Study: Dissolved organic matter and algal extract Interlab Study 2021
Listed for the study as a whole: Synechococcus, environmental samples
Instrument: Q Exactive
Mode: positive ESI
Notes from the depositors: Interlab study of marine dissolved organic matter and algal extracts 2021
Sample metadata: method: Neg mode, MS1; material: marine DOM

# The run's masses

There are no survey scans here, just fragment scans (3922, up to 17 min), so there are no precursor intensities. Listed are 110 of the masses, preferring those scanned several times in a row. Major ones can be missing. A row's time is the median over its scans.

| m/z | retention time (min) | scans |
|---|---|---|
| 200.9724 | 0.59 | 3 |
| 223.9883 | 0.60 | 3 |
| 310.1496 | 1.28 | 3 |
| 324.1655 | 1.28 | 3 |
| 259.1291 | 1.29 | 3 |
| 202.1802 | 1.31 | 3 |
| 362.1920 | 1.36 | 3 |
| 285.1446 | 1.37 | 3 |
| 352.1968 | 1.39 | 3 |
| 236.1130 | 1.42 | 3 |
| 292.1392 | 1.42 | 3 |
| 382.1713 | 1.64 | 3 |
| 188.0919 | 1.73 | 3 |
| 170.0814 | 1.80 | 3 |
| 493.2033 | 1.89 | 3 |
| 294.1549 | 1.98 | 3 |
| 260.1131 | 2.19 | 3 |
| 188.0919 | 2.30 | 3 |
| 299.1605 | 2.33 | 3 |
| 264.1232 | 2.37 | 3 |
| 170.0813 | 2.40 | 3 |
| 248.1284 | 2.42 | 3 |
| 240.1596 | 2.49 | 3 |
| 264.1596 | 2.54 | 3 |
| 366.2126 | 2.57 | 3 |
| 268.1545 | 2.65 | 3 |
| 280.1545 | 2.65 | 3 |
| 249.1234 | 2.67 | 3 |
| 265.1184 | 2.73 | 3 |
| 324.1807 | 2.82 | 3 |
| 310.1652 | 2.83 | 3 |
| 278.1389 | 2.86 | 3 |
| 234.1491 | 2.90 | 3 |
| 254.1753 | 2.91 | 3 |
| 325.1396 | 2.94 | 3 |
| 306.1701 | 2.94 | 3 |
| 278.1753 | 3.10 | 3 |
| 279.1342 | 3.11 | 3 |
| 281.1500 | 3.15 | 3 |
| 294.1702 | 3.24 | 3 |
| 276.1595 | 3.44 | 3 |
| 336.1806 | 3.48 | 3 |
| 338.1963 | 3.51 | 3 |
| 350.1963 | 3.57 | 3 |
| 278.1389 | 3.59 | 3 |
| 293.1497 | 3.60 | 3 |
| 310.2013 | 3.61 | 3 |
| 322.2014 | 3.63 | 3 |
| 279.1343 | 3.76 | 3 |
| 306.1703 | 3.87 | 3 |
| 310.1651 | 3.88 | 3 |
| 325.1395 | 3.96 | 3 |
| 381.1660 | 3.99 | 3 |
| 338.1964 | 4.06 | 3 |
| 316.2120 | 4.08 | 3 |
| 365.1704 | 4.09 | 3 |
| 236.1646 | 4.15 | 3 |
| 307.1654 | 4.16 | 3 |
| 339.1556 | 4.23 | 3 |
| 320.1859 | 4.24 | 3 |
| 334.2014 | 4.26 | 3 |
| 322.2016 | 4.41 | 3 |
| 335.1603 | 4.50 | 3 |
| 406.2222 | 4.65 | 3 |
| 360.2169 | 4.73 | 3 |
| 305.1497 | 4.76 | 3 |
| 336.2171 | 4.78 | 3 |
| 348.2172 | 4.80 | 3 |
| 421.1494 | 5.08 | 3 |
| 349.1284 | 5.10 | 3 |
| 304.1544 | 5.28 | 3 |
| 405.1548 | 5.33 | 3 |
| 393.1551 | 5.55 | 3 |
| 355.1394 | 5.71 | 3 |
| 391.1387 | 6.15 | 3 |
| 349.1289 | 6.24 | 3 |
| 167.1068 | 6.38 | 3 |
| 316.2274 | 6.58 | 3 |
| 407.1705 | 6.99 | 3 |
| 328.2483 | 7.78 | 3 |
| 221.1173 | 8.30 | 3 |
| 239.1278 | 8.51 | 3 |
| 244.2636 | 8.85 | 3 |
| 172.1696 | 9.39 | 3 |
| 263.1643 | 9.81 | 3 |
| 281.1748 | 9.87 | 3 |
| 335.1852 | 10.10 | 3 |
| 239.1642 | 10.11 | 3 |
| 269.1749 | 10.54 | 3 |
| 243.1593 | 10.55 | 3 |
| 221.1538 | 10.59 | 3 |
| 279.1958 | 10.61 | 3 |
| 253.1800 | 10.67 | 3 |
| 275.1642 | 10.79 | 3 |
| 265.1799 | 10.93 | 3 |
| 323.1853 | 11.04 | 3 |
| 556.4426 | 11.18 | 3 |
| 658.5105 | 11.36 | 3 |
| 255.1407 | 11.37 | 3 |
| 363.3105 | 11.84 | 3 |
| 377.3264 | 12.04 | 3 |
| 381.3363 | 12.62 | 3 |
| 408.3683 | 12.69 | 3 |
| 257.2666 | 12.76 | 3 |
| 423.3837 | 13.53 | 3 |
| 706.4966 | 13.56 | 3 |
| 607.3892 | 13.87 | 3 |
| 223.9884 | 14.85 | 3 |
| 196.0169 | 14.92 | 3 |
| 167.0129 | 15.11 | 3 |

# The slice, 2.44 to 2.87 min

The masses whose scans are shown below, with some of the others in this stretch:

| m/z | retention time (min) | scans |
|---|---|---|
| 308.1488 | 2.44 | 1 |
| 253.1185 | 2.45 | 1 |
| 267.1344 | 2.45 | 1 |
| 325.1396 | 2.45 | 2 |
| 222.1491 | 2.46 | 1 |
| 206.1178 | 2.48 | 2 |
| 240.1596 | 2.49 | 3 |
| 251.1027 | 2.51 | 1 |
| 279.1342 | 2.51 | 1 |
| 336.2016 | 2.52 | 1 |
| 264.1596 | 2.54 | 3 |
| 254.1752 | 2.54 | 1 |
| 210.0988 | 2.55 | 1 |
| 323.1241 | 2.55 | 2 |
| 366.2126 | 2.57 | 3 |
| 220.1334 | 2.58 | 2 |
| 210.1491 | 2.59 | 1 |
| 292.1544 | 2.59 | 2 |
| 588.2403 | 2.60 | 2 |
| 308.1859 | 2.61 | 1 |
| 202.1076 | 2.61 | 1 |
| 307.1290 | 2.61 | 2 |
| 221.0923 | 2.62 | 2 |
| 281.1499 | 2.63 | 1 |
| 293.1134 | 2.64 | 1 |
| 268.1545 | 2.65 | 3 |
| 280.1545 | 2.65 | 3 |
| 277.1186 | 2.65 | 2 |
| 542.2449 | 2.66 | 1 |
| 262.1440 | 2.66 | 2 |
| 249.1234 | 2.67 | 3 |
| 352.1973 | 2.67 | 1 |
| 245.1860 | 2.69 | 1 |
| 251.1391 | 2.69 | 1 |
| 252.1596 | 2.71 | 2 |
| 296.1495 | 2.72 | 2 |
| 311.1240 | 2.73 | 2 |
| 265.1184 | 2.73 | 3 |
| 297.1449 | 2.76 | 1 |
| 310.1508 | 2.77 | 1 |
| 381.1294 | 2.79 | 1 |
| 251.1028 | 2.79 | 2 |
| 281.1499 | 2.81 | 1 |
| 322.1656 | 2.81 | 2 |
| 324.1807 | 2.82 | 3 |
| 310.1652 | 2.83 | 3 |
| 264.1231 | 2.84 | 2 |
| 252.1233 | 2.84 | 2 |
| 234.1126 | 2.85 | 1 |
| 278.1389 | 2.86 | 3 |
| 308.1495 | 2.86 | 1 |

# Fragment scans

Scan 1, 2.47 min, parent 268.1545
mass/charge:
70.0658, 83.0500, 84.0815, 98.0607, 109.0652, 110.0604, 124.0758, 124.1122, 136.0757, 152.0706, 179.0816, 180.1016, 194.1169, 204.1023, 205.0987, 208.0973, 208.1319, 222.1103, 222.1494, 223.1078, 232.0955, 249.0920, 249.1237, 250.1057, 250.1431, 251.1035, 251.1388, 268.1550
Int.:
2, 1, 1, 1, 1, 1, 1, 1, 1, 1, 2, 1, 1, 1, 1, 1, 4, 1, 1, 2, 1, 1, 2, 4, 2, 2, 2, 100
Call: Tentative composition C14H22NO4+. A better scan would help confirm this.

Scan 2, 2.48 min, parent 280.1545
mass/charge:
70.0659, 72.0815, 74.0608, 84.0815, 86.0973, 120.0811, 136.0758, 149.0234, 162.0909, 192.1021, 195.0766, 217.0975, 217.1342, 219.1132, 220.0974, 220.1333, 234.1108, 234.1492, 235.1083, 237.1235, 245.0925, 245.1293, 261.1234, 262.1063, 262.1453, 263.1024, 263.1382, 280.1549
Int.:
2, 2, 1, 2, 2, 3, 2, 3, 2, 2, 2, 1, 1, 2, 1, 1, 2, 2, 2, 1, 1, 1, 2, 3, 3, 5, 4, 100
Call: Tentative composition C15H22NO4+.
Peak formulas, by exact mass:
- m/z 70.0659 C4H8N+
- m/z 72.0815 C4H10N+
- m/z 74.0608 C3H8NO+
- m/z 84.0815 C5H10N+
- m/z 86.0973 C5H12N+
- m/z 120.0811 C8H10N+
- m/z 136.0758 C8H10NO+
- m/z 149.0234 C8H5O3+
- m/z 162.0909 C10H12NO+
- m/z 192.1021 C11H14NO2+ loss of C4H8O2
- m/z 220.0974 C12H14NO3+ loss of C3H8O
- m/z 220.1333 C13H18NO2+ loss of C2H4O2
- m/z 234.1492 C14H20NO2+ loss of CH2O2
- m/z 262.1453 C15H20NO3+ loss of H2O
- m/z 280.1549 C15H22NO4+ (precursor)

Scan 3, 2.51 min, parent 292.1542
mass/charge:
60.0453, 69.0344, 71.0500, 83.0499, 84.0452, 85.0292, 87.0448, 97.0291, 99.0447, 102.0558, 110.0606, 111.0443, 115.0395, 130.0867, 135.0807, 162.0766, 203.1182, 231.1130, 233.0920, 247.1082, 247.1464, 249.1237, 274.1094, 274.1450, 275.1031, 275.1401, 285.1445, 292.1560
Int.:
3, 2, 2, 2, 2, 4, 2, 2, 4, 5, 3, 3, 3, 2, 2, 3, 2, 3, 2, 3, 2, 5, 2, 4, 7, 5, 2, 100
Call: Tentative composition C16H22NO4+. This spectrum alone may not be enough to confirm it.
Peak formulas, by exact mass:
- m/z 60.0453 C2H6NO+
- m/z 69.0344 C4H5O+
- m/z 71.0500 C4H7O+
- m/z 83.0499 C5H7O+
- m/z 84.0452 C4H6NO+
- m/z 85.0292 C4H5O2+
- m/z 87.0448 C4H7O2+
- m/z 97.0291 C5H5O2+
- m/z 99.0447 C5H7O2+
- m/z 102.0558 C4H8NO2+
- m/z 110.0606 C6H8NO+
- m/z 111.0443 C6H7O2+
- m/z 115.0395 C5H7O3+
- m/z 130.0867 C6H12NO2+
- m/z 135.0807 C9H11O+
- m/z 162.0766 C6H12NO4+
- m/z 274.1450 C16H20NO3+ loss of H2O
- m/z 292.1560 C16H22NO4+ (precursor)

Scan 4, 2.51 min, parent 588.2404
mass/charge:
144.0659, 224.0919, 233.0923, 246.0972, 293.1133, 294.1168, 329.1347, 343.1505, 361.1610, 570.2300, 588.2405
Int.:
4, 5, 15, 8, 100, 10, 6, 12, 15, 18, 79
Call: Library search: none. Tentative formulas, best first: C25H38N3O13+, score 0.37. Mass differences fit H2O to 570.2300.

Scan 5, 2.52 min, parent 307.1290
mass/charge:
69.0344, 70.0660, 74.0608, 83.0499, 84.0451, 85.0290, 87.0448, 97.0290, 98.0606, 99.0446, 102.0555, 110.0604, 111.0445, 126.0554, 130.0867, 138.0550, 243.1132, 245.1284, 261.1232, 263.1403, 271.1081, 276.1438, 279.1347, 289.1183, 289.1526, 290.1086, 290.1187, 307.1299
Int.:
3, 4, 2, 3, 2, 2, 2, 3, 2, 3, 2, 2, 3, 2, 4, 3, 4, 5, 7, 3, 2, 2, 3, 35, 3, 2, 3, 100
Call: Composition C15H19N2O5+; not identified further.
Peak formulas, by exact mass:
- m/z 69.0344 C4H5O+
- m/z 70.0660 C4H8N+
- m/z 74.0608 C3H8NO+
- m/z 83.0499 C5H7O+
- m/z 84.0451 C4H6NO+
- m/z 85.0290 C4H5O2+
- m/z 87.0448 C4H7O2+
- m/z 97.0290 C5H5O2+
- m/z 98.0606 C5H8NO+
- m/z 99.0446 C5H7O2+
- m/z 102.0555 C4H8NO2+
- m/z 110.0604 C6H8NO+
- m/z 111.0445 C6H7O2+
- m/z 126.0554 C6H8NO2+
- m/z 130.0867 C6H12NO2+
- m/z 138.0550 C7H8NO2+
- m/z 243.1132 C14H15N2O2+ loss of CH2O2 + H2O
- m/z 245.1284 C14H17N2O2+ loss of CH2O3
- m/z 261.1232 C14H17N2O3+ loss of CH2O2
- m/z 263.1403 C14H19N2O3+ loss of CO2
- m/z 271.1081 C15H15N2O3+ loss of 2 H2O
- m/z 279.1347 C14H19N2O4+ loss of CO
- m/z 289.1183 C15H17N2O4+ loss of H2O
- m/z 307.1299 C15H19N2O5+ (precursor)

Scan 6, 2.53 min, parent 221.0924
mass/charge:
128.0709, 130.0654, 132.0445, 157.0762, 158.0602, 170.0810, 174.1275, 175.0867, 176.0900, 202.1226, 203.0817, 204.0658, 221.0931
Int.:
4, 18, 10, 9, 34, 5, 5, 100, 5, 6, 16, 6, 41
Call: Composition C11H13N2O3+; not identified further.
Peak formulas, by exact mass:
- m/z 128.0709 C6H10NO2+ loss of C5H3NO
- m/z 130.0654 C9H8N+ loss of C2H5NO3
- m/z 132.0445 C8H6NO+ loss of C3H7NO2
- m/z 157.0762 C10H9N2+ loss of CH2O2 + H2O
- m/z 158.0602 C10H8NO+ loss of CH5NO2
- m/z 175.0867 C10H11N2O+ loss of CH2O2
- m/z 203.0817 C11H11N2O2+ loss of H2O
- m/z 204.0658 C11H10NO3+ loss of NH3
- m/z 221.0931 C11H13N2O3+ (precursor)

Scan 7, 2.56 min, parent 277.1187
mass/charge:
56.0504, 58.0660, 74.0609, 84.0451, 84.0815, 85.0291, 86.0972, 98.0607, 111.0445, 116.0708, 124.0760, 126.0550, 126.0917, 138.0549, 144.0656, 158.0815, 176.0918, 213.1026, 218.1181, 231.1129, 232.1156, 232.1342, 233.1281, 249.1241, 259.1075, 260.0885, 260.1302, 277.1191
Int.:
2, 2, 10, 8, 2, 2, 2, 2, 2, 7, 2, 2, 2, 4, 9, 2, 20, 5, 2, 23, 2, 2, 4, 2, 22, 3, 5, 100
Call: Likely formula C14H16N2O4 ([M+H]+, ion C14H17N2O4+).
Peak formulas, by exact mass:
- m/z 56.0504 C3H6N+
- m/z 58.0660 C3H8N+
- m/z 74.0609 C3H8NO+
- m/z 84.0451 C4H6NO+
- m/z 84.0815 C5H10N+
- m/z 85.0291 C4H5O2+
- m/z 86.0972 C5H12N+
- m/z 98.0607 C5H8NO+
- m/z 111.0445 C6H7O2+
- m/z 116.0708 C5H10NO2+
- m/z 124.0760 C7H10NO+
- m/z 126.0550 C6H8NO2+
- m/z 126.0917 C7H12NO+
- m/z 138.0549 C7H8NO2+
- m/z 144.0656 C6H10NO3+
- m/z 158.0815 C7H12NO3+
- m/z 213.1026 C13H13N2O+ loss of CH2O2 + H2O
- m/z 218.1181 C13H16NO2+ loss of CHNO2
- m/z 231.1129 C13H15N2O2+ loss of CH2O2
- m/z 249.1241 C13H17N2O3+ loss of CO
- m/z 277.1191 C14H17N2O4+ (precursor)

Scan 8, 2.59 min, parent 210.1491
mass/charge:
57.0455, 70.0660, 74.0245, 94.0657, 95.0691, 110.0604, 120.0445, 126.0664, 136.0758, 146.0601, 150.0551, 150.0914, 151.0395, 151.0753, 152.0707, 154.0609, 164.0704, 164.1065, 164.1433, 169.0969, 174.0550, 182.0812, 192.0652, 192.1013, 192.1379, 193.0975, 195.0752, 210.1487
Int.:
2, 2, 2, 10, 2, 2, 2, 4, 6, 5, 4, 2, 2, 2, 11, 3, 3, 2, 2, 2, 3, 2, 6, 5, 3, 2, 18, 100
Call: Likely formula C12H19NO2 ([M+H]+, ion C12H20NO2+).

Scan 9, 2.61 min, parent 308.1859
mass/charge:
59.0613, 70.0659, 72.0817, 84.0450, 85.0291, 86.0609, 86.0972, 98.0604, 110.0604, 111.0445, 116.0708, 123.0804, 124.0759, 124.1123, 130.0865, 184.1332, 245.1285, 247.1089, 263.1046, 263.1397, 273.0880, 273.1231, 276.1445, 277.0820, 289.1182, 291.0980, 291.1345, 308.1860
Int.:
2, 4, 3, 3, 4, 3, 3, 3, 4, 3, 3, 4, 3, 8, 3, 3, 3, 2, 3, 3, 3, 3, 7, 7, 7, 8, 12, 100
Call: Tentative composition C17H26NO4+.
Peak formulas, by exact mass:
- m/z 70.0659 C4H8N+
- m/z 72.0817 C4H10N+
- m/z 84.0450 C4H6NO+
- m/z 85.0291 C4H5O2+
- m/z 86.0609 C4H8NO+
- m/z 86.0972 C5H12N+
- m/z 98.0604 C5H8NO+
- m/z 110.0604 C6H8NO+
- m/z 111.0445 C6H7O2+
- m/z 116.0708 C5H10NO2+
- m/z 124.0759 C7H10NO+
- m/z 124.1123 C8H14N+
- m/z 130.0865 C6H12NO2+
- m/z 184.1332 C10H18NO2+
- m/z 308.1860 C17H26NO4+ (precursor)

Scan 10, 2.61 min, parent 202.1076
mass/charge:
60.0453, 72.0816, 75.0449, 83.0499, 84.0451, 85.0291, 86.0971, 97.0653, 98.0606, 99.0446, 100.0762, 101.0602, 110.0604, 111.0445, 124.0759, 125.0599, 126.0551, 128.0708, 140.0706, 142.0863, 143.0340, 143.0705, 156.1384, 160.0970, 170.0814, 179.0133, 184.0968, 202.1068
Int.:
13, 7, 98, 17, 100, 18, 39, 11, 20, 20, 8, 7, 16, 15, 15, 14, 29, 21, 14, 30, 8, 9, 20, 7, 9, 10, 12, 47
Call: Composition C9H16NO4+; not identified further.
Peak formulas, by exact mass:
- m/z 60.0453 C2H6NO+
- m/z 72.0816 C4H10N+
- m/z 75.0449 C3H7O2+
- m/z 83.0499 C5H7O+
- m/z 84.0451 C4H6NO+
- m/z 85.0291 C4H5O2+
- m/z 86.0971 C5H12N+
- m/z 97.0653 C6H9O+
- m/z 98.0606 C5H8NO+
- m/z 99.0446 C5H7O2+
- m/z 100.0762 C5H10NO+
- m/z 101.0602 C5H9O2+
- m/z 110.0604 C6H8NO+ loss of C3H8O3
- m/z 111.0445 C6H7O2+ loss of C3H9NO2
- m/z 124.0759 C7H10NO+ loss of C2H6O3
- m/z 125.0599 C7H9O2+ loss of C2H7NO2
- m/z 126.0551 C6H8NO2+ loss of C3H8O2
- m/z 128.0708 C6H10NO2+ loss of C3H6O2
- m/z 140.0706 C7H10NO2+ loss of C2H6O2
- m/z 142.0863 C7H12NO2+ loss of C2H4O2
- m/z 143.0340 C6H7O4+ loss of C3H9N
- m/z 143.0705 C7H11O3+ loss of C2H5NO
- m/z 160.0970 C7H14NO3+ loss of C2H2O
- m/z 170.0814 C8H12NO3+ loss of CH4O
- m/z 184.0968 C9H14NO3+ loss of H2O
- m/z 202.1068 C9H16NO4+ (precursor)

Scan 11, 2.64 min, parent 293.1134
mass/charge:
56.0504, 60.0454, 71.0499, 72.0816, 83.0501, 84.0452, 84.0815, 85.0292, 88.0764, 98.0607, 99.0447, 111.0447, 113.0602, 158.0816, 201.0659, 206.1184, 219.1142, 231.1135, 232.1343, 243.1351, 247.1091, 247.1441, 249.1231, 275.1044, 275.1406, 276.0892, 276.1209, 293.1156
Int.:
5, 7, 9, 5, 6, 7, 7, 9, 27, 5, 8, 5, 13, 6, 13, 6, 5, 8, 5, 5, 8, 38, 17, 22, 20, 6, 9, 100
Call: Tentative composition C14H17N2O5+.
Peak formulas, by exact mass:
- m/z 56.0504 C3H6N+
- m/z 60.0454 C2H6NO+
- m/z 71.0499 C4H7O+
- m/z 72.0816 C4H10N+
- m/z 83.0501 C5H7O+
- m/z 84.0452 C4H6NO+
- m/z 84.0815 C5H10N+
- m/z 85.0292 C4H5O2+
- m/z 88.0764 C4H10NO+
- m/z 98.0607 C5H8NO+
- m/z 99.0447 C5H7O2+
- m/z 111.0447 C6H7O2+
- m/z 113.0602 C6H9O2+
- m/z 158.0816 C7H12NO3+
- m/z 201.0659 C11H9N2O2+ loss of C3H8O3
- m/z 206.1184 C12H16NO2+ loss of C2HNO3
- m/z 219.1142 C12H15N2O2+ loss of C2H2O3
- m/z 231.1135 C13H15N2O2+ loss of CH2O3
- m/z 247.1091 C13H15N2O3+ loss of CH2O2
- m/z 275.1044 C14H15N2O4+ loss of H2O
- m/z 293.1156 C14H17N2O5+ (precursor)

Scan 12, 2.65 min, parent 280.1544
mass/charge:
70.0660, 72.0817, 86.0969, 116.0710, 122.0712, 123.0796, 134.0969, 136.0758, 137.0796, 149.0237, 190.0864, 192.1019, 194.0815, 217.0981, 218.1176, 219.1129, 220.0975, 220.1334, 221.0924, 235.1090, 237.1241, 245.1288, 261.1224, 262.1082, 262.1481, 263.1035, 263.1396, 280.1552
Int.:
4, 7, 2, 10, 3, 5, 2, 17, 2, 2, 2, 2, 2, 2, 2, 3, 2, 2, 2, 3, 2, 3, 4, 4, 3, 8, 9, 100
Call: Composition C15H22NO4+; not identified further.
Peak formulas, by exact mass:
- m/z 70.0660 C4H8N+
- m/z 72.0817 C4H10N+
- m/z 86.0969 C5H12N+
- m/z 116.0710 C5H10NO2+
- m/z 134.0969 C9H12N+
- m/z 136.0758 C8H10NO+
- m/z 149.0237 C8H5O3+
- m/z 190.0864 C11H12NO2+ loss of C4H10O2
- m/z 192.1019 C11H14NO2+ loss of C4H8O2
- m/z 194.0815 C10H12NO3+ loss of C5H10O
- m/z 218.1176 C13H16NO2+ loss of C2H6O2
- m/z 220.0975 C12H14NO3+ loss of C3H8O
- m/z 220.1334 C13H18NO2+ loss of C2H4O2
- m/z 280.1552 C15H22NO4+ (precursor)

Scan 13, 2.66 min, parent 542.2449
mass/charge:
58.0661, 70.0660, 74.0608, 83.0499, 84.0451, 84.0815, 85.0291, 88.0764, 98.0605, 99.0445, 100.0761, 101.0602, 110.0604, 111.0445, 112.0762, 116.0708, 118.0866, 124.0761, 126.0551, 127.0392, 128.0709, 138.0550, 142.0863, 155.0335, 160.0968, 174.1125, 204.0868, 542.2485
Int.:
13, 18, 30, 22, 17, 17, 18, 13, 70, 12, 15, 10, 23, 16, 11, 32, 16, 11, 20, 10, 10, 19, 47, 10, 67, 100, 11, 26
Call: Composition C22H40NO14+; not identified further. Class: Organooxygen compounds.
Peak formulas, by exact mass:
- m/z 58.0661 C3H8N+
- m/z 70.0660 C4H8N+
- m/z 74.0608 C3H8NO+
- m/z 83.0499 C5H7O+
- m/z 84.0451 C4H6NO+
- m/z 84.0815 C5H10N+
- m/z 85.0291 C4H5O2+
- m/z 88.0764 C4H10NO+
- m/z 98.0605 C5H8NO+
- m/z 99.0445 C5H7O2+
- m/z 100.0761 C5H10NO+
- m/z 101.0602 C5H9O2+
- m/z 110.0604 C6H8NO+
- m/z 111.0445 C6H7O2+
- m/z 112.0762 C6H10NO+
- m/z 116.0708 C5H10NO2+
- m/z 118.0866 C5H12NO2+
- m/z 124.0761 C7H10NO+
- m/z 126.0551 C6H8NO2+
- m/z 127.0392 C6H7O3+
- m/z 128.0709 C6H10NO2+
- m/z 138.0550 C7H8NO2+
- m/z 142.0863 C7H12NO2+
- m/z 155.0335 C7H7O4+
- m/z 160.0968 C7H14NO3+
- m/z 174.1125 C8H16NO3+
- m/z 204.0868 C8H14NO5+
- m/z 542.2485 C22H40NO14+ (precursor)

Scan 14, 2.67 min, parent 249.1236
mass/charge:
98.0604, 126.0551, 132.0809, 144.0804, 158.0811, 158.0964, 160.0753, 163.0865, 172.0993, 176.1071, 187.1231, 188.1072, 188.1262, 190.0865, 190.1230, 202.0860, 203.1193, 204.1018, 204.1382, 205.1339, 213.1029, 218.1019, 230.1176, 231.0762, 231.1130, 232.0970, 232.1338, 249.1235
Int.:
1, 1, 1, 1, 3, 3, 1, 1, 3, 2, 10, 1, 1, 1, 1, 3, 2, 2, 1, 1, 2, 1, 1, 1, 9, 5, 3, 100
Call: Composition C13H17N2O3+; not identified further.
Peak formulas, by exact mass:
- m/z 98.0604 C5H8NO+
- m/z 126.0551 C6H8NO2+
- m/z 132.0809 C9H10N+
- m/z 144.0804 C10H10N+
- m/z 158.0811 C7H12NO3+ loss of C6H5N
- m/z 158.0964 C11H12N+ loss of C2H5NO3
- m/z 160.0753 C10H10NO+ loss of C3H7NO2
- m/z 163.0865 C9H11N2O+ loss of C4H6O2
- m/z 172.0993 C11H12N2+•
- m/z 176.1071 C11H14NO+ loss of C2H3NO2
- m/z 187.1231 C12H15N2+ loss of CH2O3
- m/z 188.1072 C12H14NO+ loss of CH3NO2
- m/z 190.0865 C11H12NO2+ loss of C2H5NO
- m/z 190.1230 C12H16NO+ loss of CHNO2
- m/z 202.0860 C12H12NO2+ loss of CH5NO
- m/z 203.1193 C12H15N2O+ loss of CH2O2
- m/z 204.1018 C12H14NO2+ loss of CH3NO
- m/z 205.1339 C12H17N2O+ loss of CO2
- m/z 213.1029 C13H13N2O+ loss of 2 H2O
- m/z 231.1130 C13H15N2O2+ loss of H2O
- m/z 232.0970 C13H14NO3+ loss of NH3
- m/z 249.1235 C13H17N2O3+ (precursor)

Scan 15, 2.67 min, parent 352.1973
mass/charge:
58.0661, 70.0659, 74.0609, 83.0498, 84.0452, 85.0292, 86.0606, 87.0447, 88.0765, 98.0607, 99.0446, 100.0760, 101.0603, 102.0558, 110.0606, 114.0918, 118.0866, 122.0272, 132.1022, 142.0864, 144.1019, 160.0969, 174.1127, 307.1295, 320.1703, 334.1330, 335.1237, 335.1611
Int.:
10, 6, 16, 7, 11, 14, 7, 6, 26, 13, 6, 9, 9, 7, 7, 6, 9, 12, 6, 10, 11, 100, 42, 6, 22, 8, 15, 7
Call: Likely formula C15H29NO8 ([M+H]+, ion C15H30NO8+).
Peak formulas, by exact mass:
- m/z 58.0661 C3H8N+
- m/z 70.0659 C4H8N+
- m/z 74.0609 C3H8NO+
- m/z 83.0498 C5H7O+
- m/z 84.0452 C4H6NO+
- m/z 85.0292 C4H5O2+
- m/z 86.0606 C4H8NO+
- m/z 87.0447 C4H7O2+
- m/z 88.0765 C4H10NO+
- m/z 98.0607 C5H8NO+
- m/z 99.0446 C5H7O2+
- m/z 100.0760 C5H10NO+
- m/z 101.0603 C5H9O2+
- m/z 102.0558 C4H8NO2+
- m/z 110.0606 C6H8NO+
- m/z 114.0918 C6H12NO+
- m/z 118.0866 C5H12NO2+
- m/z 132.1022 C6H14NO2+
- m/z 142.0864 C7H12NO2+
- m/z 144.1019 C7H14NO2+
- m/z 160.0969 C7H14NO3+
- m/z 174.1127 C8H16NO3+
- m/z 320.1703 C14H26NO7+ loss of CH4O

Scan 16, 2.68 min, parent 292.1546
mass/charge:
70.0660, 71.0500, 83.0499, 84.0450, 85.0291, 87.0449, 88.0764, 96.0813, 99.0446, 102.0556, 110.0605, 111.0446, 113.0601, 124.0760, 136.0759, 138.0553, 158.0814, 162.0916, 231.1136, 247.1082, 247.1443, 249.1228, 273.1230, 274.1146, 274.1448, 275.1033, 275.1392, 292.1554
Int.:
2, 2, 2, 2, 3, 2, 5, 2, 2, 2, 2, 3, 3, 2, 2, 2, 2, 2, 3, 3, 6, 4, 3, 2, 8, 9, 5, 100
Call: Tentative composition C16H22NO4+. A better scan would help confirm this.
Peak formulas, by exact mass:
- m/z 70.0660 C4H8N+
- m/z 71.0500 C4H7O+
- m/z 83.0499 C5H7O+
- m/z 84.0450 C4H6NO+
- m/z 85.0291 C4H5O2+
- m/z 87.0449 C4H7O2+
- m/z 88.0764 C4H10NO+
- m/z 96.0813 C6H10N+
- m/z 99.0446 C5H7O2+
- m/z 102.0556 C4H8NO2+
- m/z 110.0605 C6H8NO+
- m/z 111.0446 C6H7O2+
- m/z 113.0601 C6H9O2+
- m/z 124.0760 C7H10NO+
- m/z 136.0759 C8H10NO+
- m/z 138.0553 C7H8NO2+
- m/z 158.0814 C7H12NO3+
- m/z 162.0916 C10H12NO+
- m/z 274.1448 C16H20NO3+ loss of H2O
- m/z 292.1554 C16H22NO4+ (precursor)

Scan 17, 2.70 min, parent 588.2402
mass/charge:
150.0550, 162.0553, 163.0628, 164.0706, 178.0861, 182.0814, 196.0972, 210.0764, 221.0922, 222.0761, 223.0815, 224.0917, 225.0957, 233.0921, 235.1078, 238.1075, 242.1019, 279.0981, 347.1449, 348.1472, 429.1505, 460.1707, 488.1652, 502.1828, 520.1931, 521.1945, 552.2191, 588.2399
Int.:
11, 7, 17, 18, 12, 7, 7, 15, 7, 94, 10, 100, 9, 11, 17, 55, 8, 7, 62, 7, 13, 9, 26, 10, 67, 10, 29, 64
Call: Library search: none. No confident formula. Mass differences fit 2 H2O to 552.2191.

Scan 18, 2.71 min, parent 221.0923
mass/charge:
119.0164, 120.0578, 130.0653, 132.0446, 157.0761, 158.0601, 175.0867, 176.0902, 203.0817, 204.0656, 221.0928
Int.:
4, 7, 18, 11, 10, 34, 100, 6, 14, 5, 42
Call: Tentatively Oxindolylalanine, NC(CC1C(=O)Nc2ccccc21)C(=O)O (C11H12N2O3, [M+H]+).
Candidates for C11H12N2O3 [M+H]+, with the chance of each:
- Oxindolylalanine, NC(CC1C(=O)Nc2ccccc21)C(=O)O: 0.62
- O=C(O)C1CC2c3ccccc3NOC2N1: 0.04
- 2-(3-amino-2-oxo-3,4-dihydro-1H-quinolin-4-yl)acetic acid, NC1C(=O)Nc2ccccc2C1CC(=O)O: 0.04
- O=C(O)C1CC2(O)c3ccccc3NC2N1: 0.03
- something else: 0.27
Peak formulas, by exact mass:
- m/z 130.0653 C9H8N+ loss of C2H5NO3
- m/z 132.0446 C8H6NO+ loss of C3H7NO2
- m/z 157.0761 C10H9N2+ loss of CH2O2 + H2O
- m/z 158.0601 C10H8NO+ loss of CH5NO2
- m/z 175.0867 C10H11N2O+ loss of CH2O2
- m/z 203.0817 C11H11N2O2+ loss of H2O
- m/z 204.0656 C11H10NO3+ loss of NH3
- m/z 221.0928 C11H13N2O3+ (precursor)

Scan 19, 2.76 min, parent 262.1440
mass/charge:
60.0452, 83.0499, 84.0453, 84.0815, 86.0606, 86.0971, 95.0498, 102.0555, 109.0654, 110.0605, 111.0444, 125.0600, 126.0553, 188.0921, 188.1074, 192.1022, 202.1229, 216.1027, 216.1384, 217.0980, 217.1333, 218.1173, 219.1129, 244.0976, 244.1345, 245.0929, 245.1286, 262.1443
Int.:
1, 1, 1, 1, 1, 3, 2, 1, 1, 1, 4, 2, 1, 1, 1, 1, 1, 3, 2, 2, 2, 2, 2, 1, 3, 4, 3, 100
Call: Tentative composition C15H20NO3+.
Peak formulas, by exact mass:
- m/z 60.0452 C2H6NO+
- m/z 83.0499 C5H7O+
- m/z 84.0453 C4H6NO+
- m/z 84.0815 C5H10N+
- m/z 86.0606 C4H8NO+
- m/z 86.0971 C5H12N+
- m/z 95.0498 C6H7O+
- m/z 102.0555 C4H8NO2+
- m/z 109.0654 C7H9O+
- m/z 110.0605 C6H8NO+
- m/z 111.0444 C6H7O2+
- m/z 125.0600 C7H9O2+
- m/z 126.0553 C6H8NO2+
- m/z 188.1074 C12H14NO+ loss of C3H6O2
- m/z 192.1022 C11H14NO2+ loss of C4H6O
- m/z 202.1229 C13H16NO+ loss of C2H4O2
- m/z 216.1027 C13H14NO2+ loss of C2H6O
- m/z 216.1384 C14H18NO+ loss of CH2O2
- m/z 244.1345 C15H18NO2+ loss of H2O
- m/z 262.1443 C15H20NO3+ (precursor)

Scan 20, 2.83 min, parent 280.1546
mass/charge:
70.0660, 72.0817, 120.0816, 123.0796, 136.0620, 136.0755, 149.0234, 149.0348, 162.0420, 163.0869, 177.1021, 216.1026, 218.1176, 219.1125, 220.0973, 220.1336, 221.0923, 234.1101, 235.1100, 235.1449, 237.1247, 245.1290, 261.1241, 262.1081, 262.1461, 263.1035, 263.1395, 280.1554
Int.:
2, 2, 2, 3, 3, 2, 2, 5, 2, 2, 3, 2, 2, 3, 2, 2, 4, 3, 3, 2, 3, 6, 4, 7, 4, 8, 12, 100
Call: Tentative composition C15H22NO4+.

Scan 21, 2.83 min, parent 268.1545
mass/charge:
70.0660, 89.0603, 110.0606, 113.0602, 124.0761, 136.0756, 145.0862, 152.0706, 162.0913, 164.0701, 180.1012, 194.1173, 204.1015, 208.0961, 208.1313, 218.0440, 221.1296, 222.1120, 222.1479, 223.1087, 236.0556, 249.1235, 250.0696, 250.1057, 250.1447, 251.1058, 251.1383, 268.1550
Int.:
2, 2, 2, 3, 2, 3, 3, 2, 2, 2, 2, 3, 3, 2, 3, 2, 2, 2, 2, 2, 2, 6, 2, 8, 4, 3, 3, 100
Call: Tentative composition C14H22NO4+.

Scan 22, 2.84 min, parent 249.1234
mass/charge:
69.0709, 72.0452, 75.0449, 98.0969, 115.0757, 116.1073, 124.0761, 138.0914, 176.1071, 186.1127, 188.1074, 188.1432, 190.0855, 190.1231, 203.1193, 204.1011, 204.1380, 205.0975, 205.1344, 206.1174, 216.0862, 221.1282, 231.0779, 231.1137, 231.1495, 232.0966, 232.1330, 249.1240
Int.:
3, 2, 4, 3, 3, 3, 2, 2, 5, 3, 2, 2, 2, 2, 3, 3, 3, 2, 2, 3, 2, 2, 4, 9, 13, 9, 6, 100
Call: Tentative composition C13H17N2O3+.
Peak formulas, by exact mass:
- m/z 69.0709 C5H9+
- m/z 72.0452 C3H6NO+
- m/z 75.0449 C3H7O2+
- m/z 98.0969 C6H12N+
- m/z 115.0757 C6H11O2+
- m/z 124.0761 C7H10NO+
- m/z 138.0914 C8H12NO+
- m/z 176.1071 C11H14NO+ loss of C2H3NO2
- m/z 188.1074 C12H14NO+ loss of CH3NO2
- m/z 190.1231 C12H16NO+ loss of CHNO2
- m/z 203.1193 C12H15N2O+ loss of CH2O2
- m/z 205.0975 C11H13N2O2+ loss of C2H4O
- m/z 205.1344 C12H17N2O+ loss of CO2
- m/z 206.1174 C12H16NO2+ loss of HNCO
- m/z 221.1282 C12H17N2O2+ loss of CO
- m/z 231.1137 C13H15N2O2+ loss of H2O
- m/z 249.1240 C13H17N2O3+ (precursor)

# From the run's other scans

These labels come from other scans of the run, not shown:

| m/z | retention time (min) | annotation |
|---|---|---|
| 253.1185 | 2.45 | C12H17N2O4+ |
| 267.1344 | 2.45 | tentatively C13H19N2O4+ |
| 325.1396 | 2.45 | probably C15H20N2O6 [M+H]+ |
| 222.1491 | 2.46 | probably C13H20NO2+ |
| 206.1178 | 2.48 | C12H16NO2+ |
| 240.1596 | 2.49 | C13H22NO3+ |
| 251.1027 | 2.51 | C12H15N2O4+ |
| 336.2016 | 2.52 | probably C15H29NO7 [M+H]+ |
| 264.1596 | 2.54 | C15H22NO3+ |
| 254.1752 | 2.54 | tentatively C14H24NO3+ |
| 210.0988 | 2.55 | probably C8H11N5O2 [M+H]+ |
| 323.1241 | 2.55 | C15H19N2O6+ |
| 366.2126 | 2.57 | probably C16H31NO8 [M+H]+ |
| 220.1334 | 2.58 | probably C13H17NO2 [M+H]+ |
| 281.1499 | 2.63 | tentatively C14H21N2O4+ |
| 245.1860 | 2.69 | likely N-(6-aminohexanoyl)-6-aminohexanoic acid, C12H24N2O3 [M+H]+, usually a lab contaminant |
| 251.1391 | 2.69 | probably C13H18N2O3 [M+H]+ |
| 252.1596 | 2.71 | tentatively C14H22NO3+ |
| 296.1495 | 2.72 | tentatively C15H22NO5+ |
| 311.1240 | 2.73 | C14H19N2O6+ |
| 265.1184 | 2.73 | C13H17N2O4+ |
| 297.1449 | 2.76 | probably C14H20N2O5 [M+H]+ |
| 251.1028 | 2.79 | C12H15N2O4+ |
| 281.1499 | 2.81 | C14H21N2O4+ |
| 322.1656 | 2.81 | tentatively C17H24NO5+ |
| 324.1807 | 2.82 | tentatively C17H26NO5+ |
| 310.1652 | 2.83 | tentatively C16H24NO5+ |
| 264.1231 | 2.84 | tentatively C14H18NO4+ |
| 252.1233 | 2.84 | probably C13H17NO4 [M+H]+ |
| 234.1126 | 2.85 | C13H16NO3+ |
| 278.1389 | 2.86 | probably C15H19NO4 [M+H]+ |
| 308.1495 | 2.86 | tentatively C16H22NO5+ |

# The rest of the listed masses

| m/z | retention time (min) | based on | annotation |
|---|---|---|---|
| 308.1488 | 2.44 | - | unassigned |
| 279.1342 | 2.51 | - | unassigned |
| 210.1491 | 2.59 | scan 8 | probably C12H19NO2 [M+H]+ |
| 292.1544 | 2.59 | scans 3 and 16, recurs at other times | tentatively C16H22NO4+ (perhaps background, or a peak's tail) |
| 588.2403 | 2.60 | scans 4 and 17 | unassigned |
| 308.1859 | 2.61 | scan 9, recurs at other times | tentatively C17H26NO4+ (perhaps background, or a peak's tail) |
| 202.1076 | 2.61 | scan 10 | C9H16NO4+ |
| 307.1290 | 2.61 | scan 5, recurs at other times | C15H19N2O5+ (perhaps background, or a peak's tail) |
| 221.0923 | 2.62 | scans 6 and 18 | tentatively Oxindolylalanine, C11H12N2O3 [M+H]+ |
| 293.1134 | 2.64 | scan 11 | tentatively C14H17N2O5+ |
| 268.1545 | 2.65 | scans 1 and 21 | tentatively C14H22NO4+ |
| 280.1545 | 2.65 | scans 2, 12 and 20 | tentatively C15H22NO4+ |
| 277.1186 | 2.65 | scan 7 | probably C14H16N2O4 [M+H]+ |
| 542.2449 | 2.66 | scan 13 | C22H40NO14+ |
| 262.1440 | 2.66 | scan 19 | tentatively C15H20NO3+ |
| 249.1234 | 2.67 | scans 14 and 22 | C13H17N2O3+ |
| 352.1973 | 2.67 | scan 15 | probably C15H29NO8 [M+H]+ |
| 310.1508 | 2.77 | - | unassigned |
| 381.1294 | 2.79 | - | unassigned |